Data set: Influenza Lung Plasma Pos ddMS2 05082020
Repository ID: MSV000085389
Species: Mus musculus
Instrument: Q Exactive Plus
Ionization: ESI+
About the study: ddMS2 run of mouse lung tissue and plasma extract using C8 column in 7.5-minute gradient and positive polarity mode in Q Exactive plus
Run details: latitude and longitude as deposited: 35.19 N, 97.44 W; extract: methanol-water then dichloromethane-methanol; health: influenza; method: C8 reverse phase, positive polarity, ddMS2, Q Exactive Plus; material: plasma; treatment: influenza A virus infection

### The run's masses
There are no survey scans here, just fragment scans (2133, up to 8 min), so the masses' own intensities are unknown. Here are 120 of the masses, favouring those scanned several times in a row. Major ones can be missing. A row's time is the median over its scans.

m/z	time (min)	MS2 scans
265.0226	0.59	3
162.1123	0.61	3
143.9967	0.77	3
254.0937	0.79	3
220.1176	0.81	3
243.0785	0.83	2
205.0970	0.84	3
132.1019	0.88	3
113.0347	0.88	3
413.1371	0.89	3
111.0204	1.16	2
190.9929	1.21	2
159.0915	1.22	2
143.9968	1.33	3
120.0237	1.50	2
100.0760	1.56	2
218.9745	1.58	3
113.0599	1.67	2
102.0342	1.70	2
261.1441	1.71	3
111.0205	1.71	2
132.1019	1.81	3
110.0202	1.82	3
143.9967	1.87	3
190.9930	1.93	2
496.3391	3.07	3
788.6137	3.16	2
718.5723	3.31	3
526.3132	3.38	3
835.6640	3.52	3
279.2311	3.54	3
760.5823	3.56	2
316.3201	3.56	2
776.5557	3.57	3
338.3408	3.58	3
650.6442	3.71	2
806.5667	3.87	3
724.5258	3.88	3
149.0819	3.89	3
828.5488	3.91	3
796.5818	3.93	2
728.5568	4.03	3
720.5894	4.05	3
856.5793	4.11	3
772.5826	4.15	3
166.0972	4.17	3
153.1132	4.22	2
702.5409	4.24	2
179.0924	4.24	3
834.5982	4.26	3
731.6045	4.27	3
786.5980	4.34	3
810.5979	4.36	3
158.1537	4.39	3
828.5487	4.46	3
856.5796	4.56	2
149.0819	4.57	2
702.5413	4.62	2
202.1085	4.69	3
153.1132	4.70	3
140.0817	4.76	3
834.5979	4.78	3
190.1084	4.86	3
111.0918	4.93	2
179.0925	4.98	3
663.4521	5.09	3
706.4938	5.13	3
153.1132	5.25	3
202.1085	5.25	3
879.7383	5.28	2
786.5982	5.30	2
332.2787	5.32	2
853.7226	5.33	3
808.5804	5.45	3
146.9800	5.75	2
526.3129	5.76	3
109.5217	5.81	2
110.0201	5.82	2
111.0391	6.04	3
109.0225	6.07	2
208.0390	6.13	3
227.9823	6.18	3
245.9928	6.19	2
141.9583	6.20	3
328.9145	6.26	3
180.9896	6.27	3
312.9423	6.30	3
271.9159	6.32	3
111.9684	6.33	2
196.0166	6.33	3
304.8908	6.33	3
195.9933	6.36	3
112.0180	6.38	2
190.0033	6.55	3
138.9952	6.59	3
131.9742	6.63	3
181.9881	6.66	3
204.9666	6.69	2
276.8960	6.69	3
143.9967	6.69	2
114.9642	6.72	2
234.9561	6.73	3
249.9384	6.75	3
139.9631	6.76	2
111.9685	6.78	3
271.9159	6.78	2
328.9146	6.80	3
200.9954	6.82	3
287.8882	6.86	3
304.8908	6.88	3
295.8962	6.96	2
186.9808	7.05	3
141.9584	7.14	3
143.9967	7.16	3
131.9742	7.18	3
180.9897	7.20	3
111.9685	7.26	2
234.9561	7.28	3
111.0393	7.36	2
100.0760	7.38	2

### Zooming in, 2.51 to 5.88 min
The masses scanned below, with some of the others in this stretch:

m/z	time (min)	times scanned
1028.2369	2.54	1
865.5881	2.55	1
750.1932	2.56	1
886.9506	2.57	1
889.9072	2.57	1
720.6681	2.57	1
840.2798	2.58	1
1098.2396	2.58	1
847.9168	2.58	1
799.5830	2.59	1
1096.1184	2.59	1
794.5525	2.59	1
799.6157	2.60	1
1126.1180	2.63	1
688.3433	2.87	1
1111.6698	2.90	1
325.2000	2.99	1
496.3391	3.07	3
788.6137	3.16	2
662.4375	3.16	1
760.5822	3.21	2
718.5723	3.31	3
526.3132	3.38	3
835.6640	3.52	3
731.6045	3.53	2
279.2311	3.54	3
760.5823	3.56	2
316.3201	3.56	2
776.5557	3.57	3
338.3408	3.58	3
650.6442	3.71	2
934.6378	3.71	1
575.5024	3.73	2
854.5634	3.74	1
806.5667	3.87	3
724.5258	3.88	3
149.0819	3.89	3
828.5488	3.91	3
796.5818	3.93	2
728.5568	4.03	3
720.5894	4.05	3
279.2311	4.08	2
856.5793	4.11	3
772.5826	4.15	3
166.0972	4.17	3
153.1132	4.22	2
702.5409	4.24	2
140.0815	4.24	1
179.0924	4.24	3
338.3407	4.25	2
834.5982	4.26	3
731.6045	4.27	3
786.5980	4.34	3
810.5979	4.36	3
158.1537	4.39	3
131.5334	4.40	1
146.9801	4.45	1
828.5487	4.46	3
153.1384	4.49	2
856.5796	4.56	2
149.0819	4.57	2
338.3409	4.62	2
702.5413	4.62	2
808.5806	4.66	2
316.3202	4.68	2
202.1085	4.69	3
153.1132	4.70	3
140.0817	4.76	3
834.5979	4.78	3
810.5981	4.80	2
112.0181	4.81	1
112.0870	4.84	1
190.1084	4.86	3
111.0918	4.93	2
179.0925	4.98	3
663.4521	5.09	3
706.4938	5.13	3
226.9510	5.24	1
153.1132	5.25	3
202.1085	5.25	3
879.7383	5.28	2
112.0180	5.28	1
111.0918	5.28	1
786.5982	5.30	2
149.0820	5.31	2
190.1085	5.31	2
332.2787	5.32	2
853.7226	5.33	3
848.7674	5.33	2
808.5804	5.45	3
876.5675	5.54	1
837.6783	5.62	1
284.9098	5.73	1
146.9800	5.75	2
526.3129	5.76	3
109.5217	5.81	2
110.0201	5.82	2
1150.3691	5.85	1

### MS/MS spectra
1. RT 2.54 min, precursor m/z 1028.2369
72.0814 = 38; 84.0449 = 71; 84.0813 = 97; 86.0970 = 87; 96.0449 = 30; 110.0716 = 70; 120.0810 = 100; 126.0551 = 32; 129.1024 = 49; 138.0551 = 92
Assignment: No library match. No confident formula. Fragments with one fitting formula: 120.0810 C8H10N+, 110.0716 C5H8N3+, 96.0449 C5H6NO+, 86.0970 C5H12N+, 84.0813 C5H10N+, 84.0449 C4H6NO+, 72.0814 C4H10N+. Possible markers: 120.0810 (phenylalanine immonium), 110.0716 (histidine immonium), 86.0970 (leucine or isoleucine immonium).

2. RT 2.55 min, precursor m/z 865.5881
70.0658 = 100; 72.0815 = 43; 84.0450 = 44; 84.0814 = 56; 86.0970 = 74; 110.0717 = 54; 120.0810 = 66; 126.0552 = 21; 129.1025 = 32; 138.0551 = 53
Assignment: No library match. No confident formula. Fragments with one fitting formula: 120.0810 C8H10N+, 110.0717 C5H8N3+, 86.0970 C5H12N+, 84.0814 C5H10N+, 84.0450 C4H6NO+, 72.0815 C4H10N+, 70.0658 C4H8N+. Possible markers: 120.0810 (phenylalanine immonium), 110.0717 (histidine immonium), 86.0970 (leucine or isoleucine immonium).

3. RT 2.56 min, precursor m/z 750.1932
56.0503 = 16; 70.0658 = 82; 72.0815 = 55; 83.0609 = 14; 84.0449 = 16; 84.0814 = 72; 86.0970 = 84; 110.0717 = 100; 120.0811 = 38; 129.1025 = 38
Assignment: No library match. No confident formula. Fragments with one fitting formula: 120.0811 C8H10N+, 110.0717 C5H8N3+, 86.0970 C5H12N+, 84.0814 C5H10N+, 84.0449 C4H6NO+, 83.0609 C4H7N2+, 72.0815 C4H10N+, 70.0658 C4H8N+, 56.0503 C3H6N+. Possible markers: 120.0811 (phenylalanine immonium), 110.0717 (histidine immonium), 86.0970 (leucine or isoleucine immonium).

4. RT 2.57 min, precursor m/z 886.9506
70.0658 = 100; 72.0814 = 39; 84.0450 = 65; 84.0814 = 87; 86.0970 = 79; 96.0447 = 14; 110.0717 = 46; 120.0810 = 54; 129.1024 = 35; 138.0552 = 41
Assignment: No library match. No confident formula. Fragments with one fitting formula: 120.0810 C8H10N+, 110.0717 C5H8N3+, 96.0447 C5H6NO+, 86.0970 C5H12N+, 84.0814 C5H10N+, 84.0450 C4H6NO+, 72.0814 C4H10N+, 70.0658 C4H8N+. Possible markers: 120.0810 (phenylalanine immonium), 110.0717 (histidine immonium), 86.0970 (leucine or isoleucine immonium).

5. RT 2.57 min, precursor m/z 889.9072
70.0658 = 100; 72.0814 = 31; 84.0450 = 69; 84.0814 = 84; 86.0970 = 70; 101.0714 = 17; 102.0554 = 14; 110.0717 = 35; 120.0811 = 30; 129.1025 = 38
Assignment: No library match. No confident formula. Fragments with one fitting formula: 120.0811 C8H10N+, 110.0717 C5H8N3+, 102.0554 C4H8NO2+, 101.0714 C4H9N2O+, 86.0970 C5H12N+, 84.0814 C5H10N+, 84.0450 C4H6NO+, 72.0814 C4H10N+, 70.0658 C4H8N+. Possible markers: 120.0811 (phenylalanine immonium), 110.0717 (histidine immonium), 86.0970 (leucine or isoleucine immonium).

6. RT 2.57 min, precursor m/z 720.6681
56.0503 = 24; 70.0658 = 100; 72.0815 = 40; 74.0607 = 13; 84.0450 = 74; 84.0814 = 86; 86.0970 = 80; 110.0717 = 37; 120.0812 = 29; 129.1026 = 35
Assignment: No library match. No confident formula. Fragments with one fitting formula: 120.0812 C8H10N+, 110.0717 C5H8N3+, 86.0970 C5H12N+, 84.0814 C5H10N+, 84.0450 C4H6NO+, 74.0607 C3H8NO+, 72.0815 C4H10N+, 70.0658 C4H8N+, 56.0503 C3H6N+. Possible markers: 120.0812 (phenylalanine immonium), 110.0717 (histidine immonium), 84.0814 (lysine or pipecolate immonium).

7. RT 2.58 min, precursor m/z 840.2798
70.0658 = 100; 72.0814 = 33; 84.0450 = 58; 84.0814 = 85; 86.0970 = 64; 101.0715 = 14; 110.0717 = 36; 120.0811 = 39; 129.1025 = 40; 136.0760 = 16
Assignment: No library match. No confident formula. Fragments with one fitting formula: 120.0811 C8H10N+, 110.0717 C5H8N3+, 101.0715 C4H9N2O+, 86.0970 C5H12N+, 84.0814 C5H10N+, 84.0450 C4H6NO+, 72.0814 C4H10N+, 70.0658 C4H8N+. Possible markers: 120.0811 (phenylalanine immonium), 110.0717 (histidine immonium), 86.0970 (leucine or isoleucine immonium).

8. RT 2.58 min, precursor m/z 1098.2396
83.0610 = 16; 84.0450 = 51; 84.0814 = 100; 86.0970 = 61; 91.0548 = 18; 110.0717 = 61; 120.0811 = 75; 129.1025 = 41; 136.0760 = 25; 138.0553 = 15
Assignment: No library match. No confident formula. Fragments with one fitting formula: 120.0811 C8H10N+, 110.0717 C5H8N3+, 91.0548 C7H7+, 86.0970 C5H12N+, 84.0814 C5H10N+, 84.0450 C4H6NO+, 83.0610 C4H7N2+. Possible markers: 120.0811 (phenylalanine immonium), 110.0717 (histidine immonium), 91.0548 (benzyl or tropylium).

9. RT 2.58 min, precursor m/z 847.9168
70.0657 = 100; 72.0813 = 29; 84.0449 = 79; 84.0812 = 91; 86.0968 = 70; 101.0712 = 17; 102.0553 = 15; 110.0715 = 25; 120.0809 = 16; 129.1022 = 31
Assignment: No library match. No confident formula. Fragments with one fitting formula: 120.0809 C8H10N+, 110.0715 C5H8N3+, 102.0553 C4H8NO2+, 101.0712 C4H9N2O+, 86.0968 C5H12N+, 84.0812 C5H10N+, 84.0449 C4H6NO+, 72.0813 C4H10N+, 70.0657 C4H8N+. Possible markers: 120.0809 (phenylalanine immonium), 110.0715 (histidine immonium), 86.0968 (leucine or isoleucine immonium).

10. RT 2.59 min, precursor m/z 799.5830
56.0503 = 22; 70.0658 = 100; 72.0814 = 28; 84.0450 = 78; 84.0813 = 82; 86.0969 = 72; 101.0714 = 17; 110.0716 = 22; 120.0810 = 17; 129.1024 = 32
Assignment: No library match. No confident formula. Fragments with one fitting formula: 120.0810 C8H10N+, 110.0716 C5H8N3+, 101.0714 C4H9N2O+, 86.0969 C5H12N+, 84.0813 C5H10N+, 84.0450 C4H6NO+, 72.0814 C4H10N+, 70.0658 C4H8N+, 56.0503 C3H6N+. Possible markers: 120.0810 (phenylalanine immonium), 110.0716 (histidine immonium), 86.0969 (leucine or isoleucine immonium).

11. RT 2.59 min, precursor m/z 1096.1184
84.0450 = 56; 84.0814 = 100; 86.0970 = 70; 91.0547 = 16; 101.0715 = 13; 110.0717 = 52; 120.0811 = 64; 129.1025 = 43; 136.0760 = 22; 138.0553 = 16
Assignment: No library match. No confident formula. Fragments with one fitting formula: 120.0811 C8H10N+, 110.0717 C5H8N3+, 101.0715 C4H9N2O+, 91.0547 C7H7+, 86.0970 C5H12N+, 84.0814 C5H10N+, 84.0450 C4H6NO+. Possible markers: 120.0811 (phenylalanine immonium), 110.0717 (histidine immonium), 91.0547 (benzyl or tropylium).

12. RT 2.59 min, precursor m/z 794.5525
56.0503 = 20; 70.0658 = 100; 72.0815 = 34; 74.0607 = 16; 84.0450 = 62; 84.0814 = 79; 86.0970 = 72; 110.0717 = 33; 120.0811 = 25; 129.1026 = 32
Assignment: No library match. No confident formula. Fragments with one fitting formula: 120.0811 C8H10N+, 110.0717 C5H8N3+, 86.0970 C5H12N+, 84.0814 C5H10N+, 84.0450 C4H6NO+, 74.0607 C3H8NO+, 72.0815 C4H10N+, 70.0658 C4H8N+, 56.0503 C3H6N+. Possible markers: 120.0811 (phenylalanine immonium), 110.0717 (histidine immonium), 86.0970 (leucine or isoleucine immonium).

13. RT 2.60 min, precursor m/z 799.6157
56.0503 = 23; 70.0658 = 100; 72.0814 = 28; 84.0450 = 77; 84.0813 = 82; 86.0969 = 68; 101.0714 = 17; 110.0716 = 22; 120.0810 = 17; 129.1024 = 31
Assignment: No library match. No confident formula. Fragments with one fitting formula: 120.0810 C8H10N+, 110.0716 C5H8N3+, 101.0714 C4H9N2O+, 86.0969 C5H12N+, 84.0813 C5H10N+, 84.0450 C4H6NO+, 72.0814 C4H10N+, 70.0658 C4H8N+, 56.0503 C3H6N+. Possible markers: 120.0810 (phenylalanine immonium), 110.0716 (histidine immonium), 86.0969 (leucine or isoleucine immonium).

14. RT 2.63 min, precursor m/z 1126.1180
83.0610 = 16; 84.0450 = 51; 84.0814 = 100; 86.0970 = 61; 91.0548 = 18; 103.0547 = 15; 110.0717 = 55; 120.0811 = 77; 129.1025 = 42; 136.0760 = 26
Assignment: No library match. No confident formula. Fragments with one fitting formula: 120.0811 C8H10N+, 110.0717 C5H8N3+, 103.0547 C8H7+, 91.0548 C7H7+, 86.0970 C5H12N+, 84.0814 C5H10N+, 84.0450 C4H6NO+, 83.0610 C4H7N2+. Possible markers: 120.0811 (phenylalanine immonium), 110.0717 (histidine immonium), 91.0548 (benzyl or tropylium).

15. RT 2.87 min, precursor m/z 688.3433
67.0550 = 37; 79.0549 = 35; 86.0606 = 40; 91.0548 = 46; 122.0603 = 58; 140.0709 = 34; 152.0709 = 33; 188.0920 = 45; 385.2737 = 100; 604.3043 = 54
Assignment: Tentatively CCC=CCC=CCC=CCC=CCC=CCC=CCCC(=O)OC(CO)COP(=O)(O)OCCNCC1(O)OCC(O)C(O)C1O or a related isomer (C33H54NO12P, [M+H]+). (p = 0.51).
Peak assignments: 67.0550: C5H7+; 79.0549: C6H7+; 86.0606: C4H8NO+; 91.0548: C7H7+; 122.0603: C7H8NO+; 140.0709: C7H10NO2+; 152.0709: C8H10NO2+; 188.0920: C8H14NO4+; 604.3043: C32H47NO8P+

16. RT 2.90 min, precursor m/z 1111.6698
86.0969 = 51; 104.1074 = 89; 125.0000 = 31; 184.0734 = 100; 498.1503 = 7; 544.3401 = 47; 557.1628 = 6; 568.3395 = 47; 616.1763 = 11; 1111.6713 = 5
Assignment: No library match. No confident formula. Fragments with one fitting formula: 104.1074 C5H14NO+, 86.0969 C5H12N+. Possible markers: 104.1074 (choline).

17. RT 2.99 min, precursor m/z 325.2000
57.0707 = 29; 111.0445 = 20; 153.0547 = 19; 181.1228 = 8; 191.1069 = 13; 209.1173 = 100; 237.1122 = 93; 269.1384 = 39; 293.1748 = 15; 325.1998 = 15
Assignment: C18H29O5+; most likely C18H28O5 as [M+H]+. No structure assigned. (p = 0.81).
Peak assignments: 57.0707: C4H9+; 111.0445: C6H7O2+; 153.0547: C8H9O3+; 181.1228: C11H17O2+; 191.1069: C12H15O2+; 209.1173: C12H17O3+; 237.1122: C13H17O4+ (loss of C5H12O); 269.1384: C14H21O5+ (loss of C4H8); 293.1748: C17H25O4+ (loss of CH4O); 325.1998: C18H29O5+ precursor

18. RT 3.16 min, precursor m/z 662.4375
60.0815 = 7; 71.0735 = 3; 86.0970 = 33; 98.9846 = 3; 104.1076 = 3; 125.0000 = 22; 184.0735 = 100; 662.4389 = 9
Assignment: Probably PS O-28:2, C34H64NO9P, as [M+H]+. (p = 0.72).
Peak assignments: 60.0815: C3H10N+; 86.0970: C5H12N+; 125.0000: C2H6O4P+; 184.0735: C5H15NO4P+; 662.4389: C34H65NO9P+ precursor

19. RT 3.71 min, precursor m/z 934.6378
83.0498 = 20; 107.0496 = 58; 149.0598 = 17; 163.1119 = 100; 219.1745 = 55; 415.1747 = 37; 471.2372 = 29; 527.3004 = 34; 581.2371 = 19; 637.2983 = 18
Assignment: [M+NH4]+ of C56H84O10, probably CC(C)(C)c1cc(CCC(=O)OCC(CO)(COC(=O)CCc2cc(C(C)(C)C)c(O)c(C(C)(C)C)c2)COC(=O)CCc2cc(C(C)(C)C)c(O)c(C(C)(C)C)c2)cc(C(C)(C)C)c1O. (p = 0.75). Class: Benzene and substituted derivatives.
Peak assignments: 83.0498: C5H7O+; 107.0496: C7H7O+ hydroxybenzyl; 149.0598: C9H9O2+; 163.1119: C11H15O+; 219.1745: C15H23O+ (piece *Cc1cc(C(C)(C)C)c(O)c(C(C)(C)C)c1); 527.3004: C31H43O7+
Candidates for C56H84O10 [M+NH4]+, with the chance of each: CC(C)(C)c1cc(CCC(=O)OCC(CO)(COC(=O)CCc2cc(C(C)(C)C)c(O)c(C(C)(C)C)c2)COC(=O)CCc2cc(C(C)(C)C)c(O)c(C(C)(C)C)c2)cc(C(C)(C)C)c1O 0.75; other 0.25

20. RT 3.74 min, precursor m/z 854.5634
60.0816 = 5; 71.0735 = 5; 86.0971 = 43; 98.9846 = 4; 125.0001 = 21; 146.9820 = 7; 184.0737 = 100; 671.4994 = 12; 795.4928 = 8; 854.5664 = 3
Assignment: Tentative composition C48H82NNaO8P+. (p = 0.85). Class: Glycerophospholipids. This ion alone may not settle the call.
Peak assignments: 60.0816: C3H10N+; 86.0971: C5H12N+; 146.9820: C2H5NaO4P+; 795.4928: C45H73NaO8P+ (loss of C3H9N); 854.5664: C48H82NNaO8P+ precursor

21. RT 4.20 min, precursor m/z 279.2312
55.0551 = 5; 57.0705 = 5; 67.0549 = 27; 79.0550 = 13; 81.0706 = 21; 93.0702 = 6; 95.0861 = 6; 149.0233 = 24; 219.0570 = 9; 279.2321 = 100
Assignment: A weak lead: FA 18:2;O, C18H32O3, [M+H-H2O]+. (p = 0.52).
Peak assignments: 55.0551: C4H7+; 57.0705: C4H9+; 67.0549: C5H7+; 79.0550: C6H7+; 81.0706: C6H9+; 93.0702: C7H9+; 95.0861: C7H11+; 279.2321: C18H31O2+ precursor

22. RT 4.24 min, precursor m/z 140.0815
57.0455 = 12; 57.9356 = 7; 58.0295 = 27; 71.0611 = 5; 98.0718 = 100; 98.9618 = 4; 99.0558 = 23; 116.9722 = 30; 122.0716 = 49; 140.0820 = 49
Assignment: C6H10N3O+; most likely C6H9N3O as [M+H]+. No structure assigned. (p = 0.84).
Peak assignments: 57.0455: C2H5N2+ (loss of C4H5NO); 58.0295: C2H4NO+ (loss of C4H6N2); 71.0611: C3H7N2+ (loss of C3H3NO); 98.0718: C4H8N3+ (loss of C2H2O); 99.0558: C4H7N2O+ (loss of C2H3N); 122.0716: C6H8N3+ (loss of H2O); 140.0820: C6H10N3O+ precursor

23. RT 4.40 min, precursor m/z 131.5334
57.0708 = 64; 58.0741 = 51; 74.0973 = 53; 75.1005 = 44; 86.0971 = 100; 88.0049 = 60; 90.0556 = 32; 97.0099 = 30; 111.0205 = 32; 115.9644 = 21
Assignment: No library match. No confident formula.

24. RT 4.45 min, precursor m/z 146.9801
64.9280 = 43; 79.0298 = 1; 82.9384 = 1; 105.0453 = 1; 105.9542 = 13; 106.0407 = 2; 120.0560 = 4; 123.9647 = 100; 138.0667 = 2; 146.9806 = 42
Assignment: Reads as magnesium adduct ion (MgC2H4N2O2Cl+). (p = 0.69)

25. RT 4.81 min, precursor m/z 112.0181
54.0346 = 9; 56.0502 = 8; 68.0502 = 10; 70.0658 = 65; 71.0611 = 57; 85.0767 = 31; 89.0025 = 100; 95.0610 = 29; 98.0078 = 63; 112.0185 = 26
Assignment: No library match. No confident formula.

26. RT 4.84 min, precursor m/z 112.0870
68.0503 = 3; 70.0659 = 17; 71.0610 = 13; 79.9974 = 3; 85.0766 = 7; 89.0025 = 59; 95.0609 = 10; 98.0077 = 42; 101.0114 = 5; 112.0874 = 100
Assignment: C5H10N3+; most likely C5H9N3 as [M+H]+. No structure assigned.

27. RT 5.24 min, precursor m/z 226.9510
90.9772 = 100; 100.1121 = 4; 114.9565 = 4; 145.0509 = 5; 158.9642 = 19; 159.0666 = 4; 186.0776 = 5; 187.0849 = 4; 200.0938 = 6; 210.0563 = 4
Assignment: Reads as salt cluster ion. A better scan would help confirm this. (p = 0.95)

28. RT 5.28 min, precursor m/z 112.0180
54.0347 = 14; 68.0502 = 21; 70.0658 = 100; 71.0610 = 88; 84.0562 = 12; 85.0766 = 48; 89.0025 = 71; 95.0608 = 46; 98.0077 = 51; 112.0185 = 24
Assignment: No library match. No confident formula.

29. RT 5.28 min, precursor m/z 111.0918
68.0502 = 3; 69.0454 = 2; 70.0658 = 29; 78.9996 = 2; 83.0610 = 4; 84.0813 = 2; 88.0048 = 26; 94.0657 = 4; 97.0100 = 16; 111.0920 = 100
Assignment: Composition C6H11N2+; not identified further.

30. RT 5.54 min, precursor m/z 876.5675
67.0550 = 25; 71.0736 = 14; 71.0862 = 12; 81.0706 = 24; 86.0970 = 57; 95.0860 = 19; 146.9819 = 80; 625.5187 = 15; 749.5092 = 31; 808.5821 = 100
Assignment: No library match. No confident formula. Fragments with one fitting formula: 95.0860 C7H11+, 86.0970 C5H12N+, 81.0706 C6H9+, 71.0862 C5H11+, 67.0550 C5H7+.

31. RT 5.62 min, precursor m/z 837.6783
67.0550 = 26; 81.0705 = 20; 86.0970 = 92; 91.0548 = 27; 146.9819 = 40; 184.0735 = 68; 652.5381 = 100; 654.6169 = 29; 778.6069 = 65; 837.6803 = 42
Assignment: Tentative composition C47H95N2NaO6P+. This ion alone may not settle the call. (p = 0.79).
Peak assignments: 67.0550: C5H7+; 81.0705: C6H9+; 86.0970: C5H12N+; 91.0548: C7H7+; 146.9819: C2H5NaO4P+; 654.6169: C42H81NNaO2+; 837.6803: C47H95N2NaO6P+ precursor

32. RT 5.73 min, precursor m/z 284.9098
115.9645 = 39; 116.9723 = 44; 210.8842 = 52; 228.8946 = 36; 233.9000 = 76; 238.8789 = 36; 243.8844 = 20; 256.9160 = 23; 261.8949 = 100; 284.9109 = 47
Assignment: Reads as inorganic or metal-containing ion. (p = 0.80)

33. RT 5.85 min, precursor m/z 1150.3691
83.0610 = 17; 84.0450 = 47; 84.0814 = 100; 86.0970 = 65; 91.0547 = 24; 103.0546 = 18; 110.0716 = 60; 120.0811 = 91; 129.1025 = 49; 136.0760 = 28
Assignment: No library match. No confident formula. Fragments with one fitting formula: 120.0811 C8H10N+, 110.0716 C5H8N3+, 103.0546 C8H7+, 91.0547 C7H7+, 86.0970 C5H12N+, 84.0814 C5H10N+, 84.0450 C4H6NO+, 83.0610 C4H7N2+. Possible markers: 120.0811 (phenylalanine immonium), 110.0716 (histidine immonium), 91.0547 (benzyl or tropylium).

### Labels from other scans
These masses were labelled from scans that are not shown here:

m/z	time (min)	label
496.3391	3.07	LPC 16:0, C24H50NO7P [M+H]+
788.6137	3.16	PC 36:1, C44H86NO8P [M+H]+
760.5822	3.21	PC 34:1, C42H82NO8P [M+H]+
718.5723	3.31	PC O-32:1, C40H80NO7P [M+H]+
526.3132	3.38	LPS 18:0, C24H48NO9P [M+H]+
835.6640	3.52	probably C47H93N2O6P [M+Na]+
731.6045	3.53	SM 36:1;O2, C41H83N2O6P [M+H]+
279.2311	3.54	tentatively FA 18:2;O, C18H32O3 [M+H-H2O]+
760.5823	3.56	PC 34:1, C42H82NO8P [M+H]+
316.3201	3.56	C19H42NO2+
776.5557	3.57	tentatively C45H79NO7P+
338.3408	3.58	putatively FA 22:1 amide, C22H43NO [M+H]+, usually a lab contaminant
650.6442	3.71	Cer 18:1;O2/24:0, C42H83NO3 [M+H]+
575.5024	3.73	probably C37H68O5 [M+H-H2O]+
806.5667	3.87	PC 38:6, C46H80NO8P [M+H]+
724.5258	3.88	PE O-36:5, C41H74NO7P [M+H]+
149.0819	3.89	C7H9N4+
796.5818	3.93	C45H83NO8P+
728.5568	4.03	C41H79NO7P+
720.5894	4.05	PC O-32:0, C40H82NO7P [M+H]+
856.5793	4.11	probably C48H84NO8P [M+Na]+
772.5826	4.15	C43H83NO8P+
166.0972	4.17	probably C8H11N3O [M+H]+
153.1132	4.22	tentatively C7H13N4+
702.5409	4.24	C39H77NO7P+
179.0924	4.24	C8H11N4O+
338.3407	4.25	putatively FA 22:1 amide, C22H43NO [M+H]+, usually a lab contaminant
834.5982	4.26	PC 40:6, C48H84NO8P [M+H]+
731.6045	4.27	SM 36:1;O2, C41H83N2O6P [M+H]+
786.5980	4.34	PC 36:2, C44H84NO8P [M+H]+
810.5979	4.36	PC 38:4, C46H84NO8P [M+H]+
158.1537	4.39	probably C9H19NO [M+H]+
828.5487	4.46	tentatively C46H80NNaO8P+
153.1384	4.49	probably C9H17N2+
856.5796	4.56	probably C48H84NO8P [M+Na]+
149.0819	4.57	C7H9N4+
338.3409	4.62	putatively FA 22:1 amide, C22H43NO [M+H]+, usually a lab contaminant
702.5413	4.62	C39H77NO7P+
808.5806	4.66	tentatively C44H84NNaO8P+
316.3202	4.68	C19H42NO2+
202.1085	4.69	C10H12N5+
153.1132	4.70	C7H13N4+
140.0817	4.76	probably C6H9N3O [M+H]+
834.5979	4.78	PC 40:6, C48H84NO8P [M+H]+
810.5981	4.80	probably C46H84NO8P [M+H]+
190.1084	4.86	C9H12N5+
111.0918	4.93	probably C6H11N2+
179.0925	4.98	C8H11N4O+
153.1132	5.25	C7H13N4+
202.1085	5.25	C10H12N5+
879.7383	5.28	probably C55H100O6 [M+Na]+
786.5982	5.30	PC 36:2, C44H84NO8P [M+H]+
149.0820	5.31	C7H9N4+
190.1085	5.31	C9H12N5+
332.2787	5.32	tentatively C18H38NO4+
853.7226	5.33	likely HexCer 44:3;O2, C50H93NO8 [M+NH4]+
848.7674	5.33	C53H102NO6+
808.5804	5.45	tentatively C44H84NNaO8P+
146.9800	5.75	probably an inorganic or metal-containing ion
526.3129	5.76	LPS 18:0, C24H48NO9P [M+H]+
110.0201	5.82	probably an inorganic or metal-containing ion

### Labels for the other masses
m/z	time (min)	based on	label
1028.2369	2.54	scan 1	not assigned
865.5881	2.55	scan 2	not assigned
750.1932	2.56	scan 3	not assigned
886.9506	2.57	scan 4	not assigned
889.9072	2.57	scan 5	not assigned
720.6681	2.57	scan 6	not assigned
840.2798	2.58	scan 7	not assigned
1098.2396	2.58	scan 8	not assigned
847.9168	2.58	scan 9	not assigned
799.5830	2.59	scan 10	not assigned
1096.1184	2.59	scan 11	not assigned
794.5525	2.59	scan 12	not assigned
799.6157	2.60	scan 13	not assigned
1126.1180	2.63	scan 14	not assigned
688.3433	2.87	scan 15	tentatively CCC=CCC=CCC=CCC=CCC=CCC=CCCC(=O)OC(CO)COP(=O)(O)OCCNCC1(O)OCC(O)C(O)C1O or an isomer, C33H54NO12P [M+H]+
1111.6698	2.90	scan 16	not assigned
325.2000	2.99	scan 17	probably C18H28O5 [M+H]+
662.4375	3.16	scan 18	likely PS O-28:2, C34H64NO9P [M+H]+
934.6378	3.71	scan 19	likely CC(C)(C)c1cc(CCC(=O)OCC(CO)(COC(=O)CCc2cc(C(C)(C)C)c(O)c(C(C)(C)C)c2)COC(=O)CCc2cc(C(C)(C)C)c(O)c(C(C)(C)C)c2)cc(C(C)(C)C)c1O, C56H84O10 [M+NH4]+, usually a lab contaminant
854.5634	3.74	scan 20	tentatively C48H82NNaO8P+
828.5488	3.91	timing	probably [M+Na]+ of the molecule that gives 806.5667 (PC 38:6)
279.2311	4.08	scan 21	tentatively FA 18:2;O, C18H32O3 [M+H-H2O]+
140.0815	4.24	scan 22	probably C6H9N3O [M+H]+
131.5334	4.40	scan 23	not assigned
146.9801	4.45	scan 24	probably a magnesium adduct ion
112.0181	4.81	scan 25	not assigned
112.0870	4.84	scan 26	probably C5H9N3 [M+H]+
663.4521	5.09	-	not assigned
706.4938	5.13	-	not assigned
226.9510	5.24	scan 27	probably a salt cluster ion
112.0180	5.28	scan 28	not assigned
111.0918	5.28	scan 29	probably C6H11N2+
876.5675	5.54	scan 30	not assigned
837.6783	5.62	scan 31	tentatively C47H95N2NaO6P+
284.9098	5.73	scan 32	probably an inorganic or metal-containing ion
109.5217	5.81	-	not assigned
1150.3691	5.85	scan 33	not assigned

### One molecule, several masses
- At 3.87 min, 2 masses probably come from one molecule, PC 38:6 (C46H80NO8P): 806.5667 [M+H]+ and 828.5488 [M+Na]+.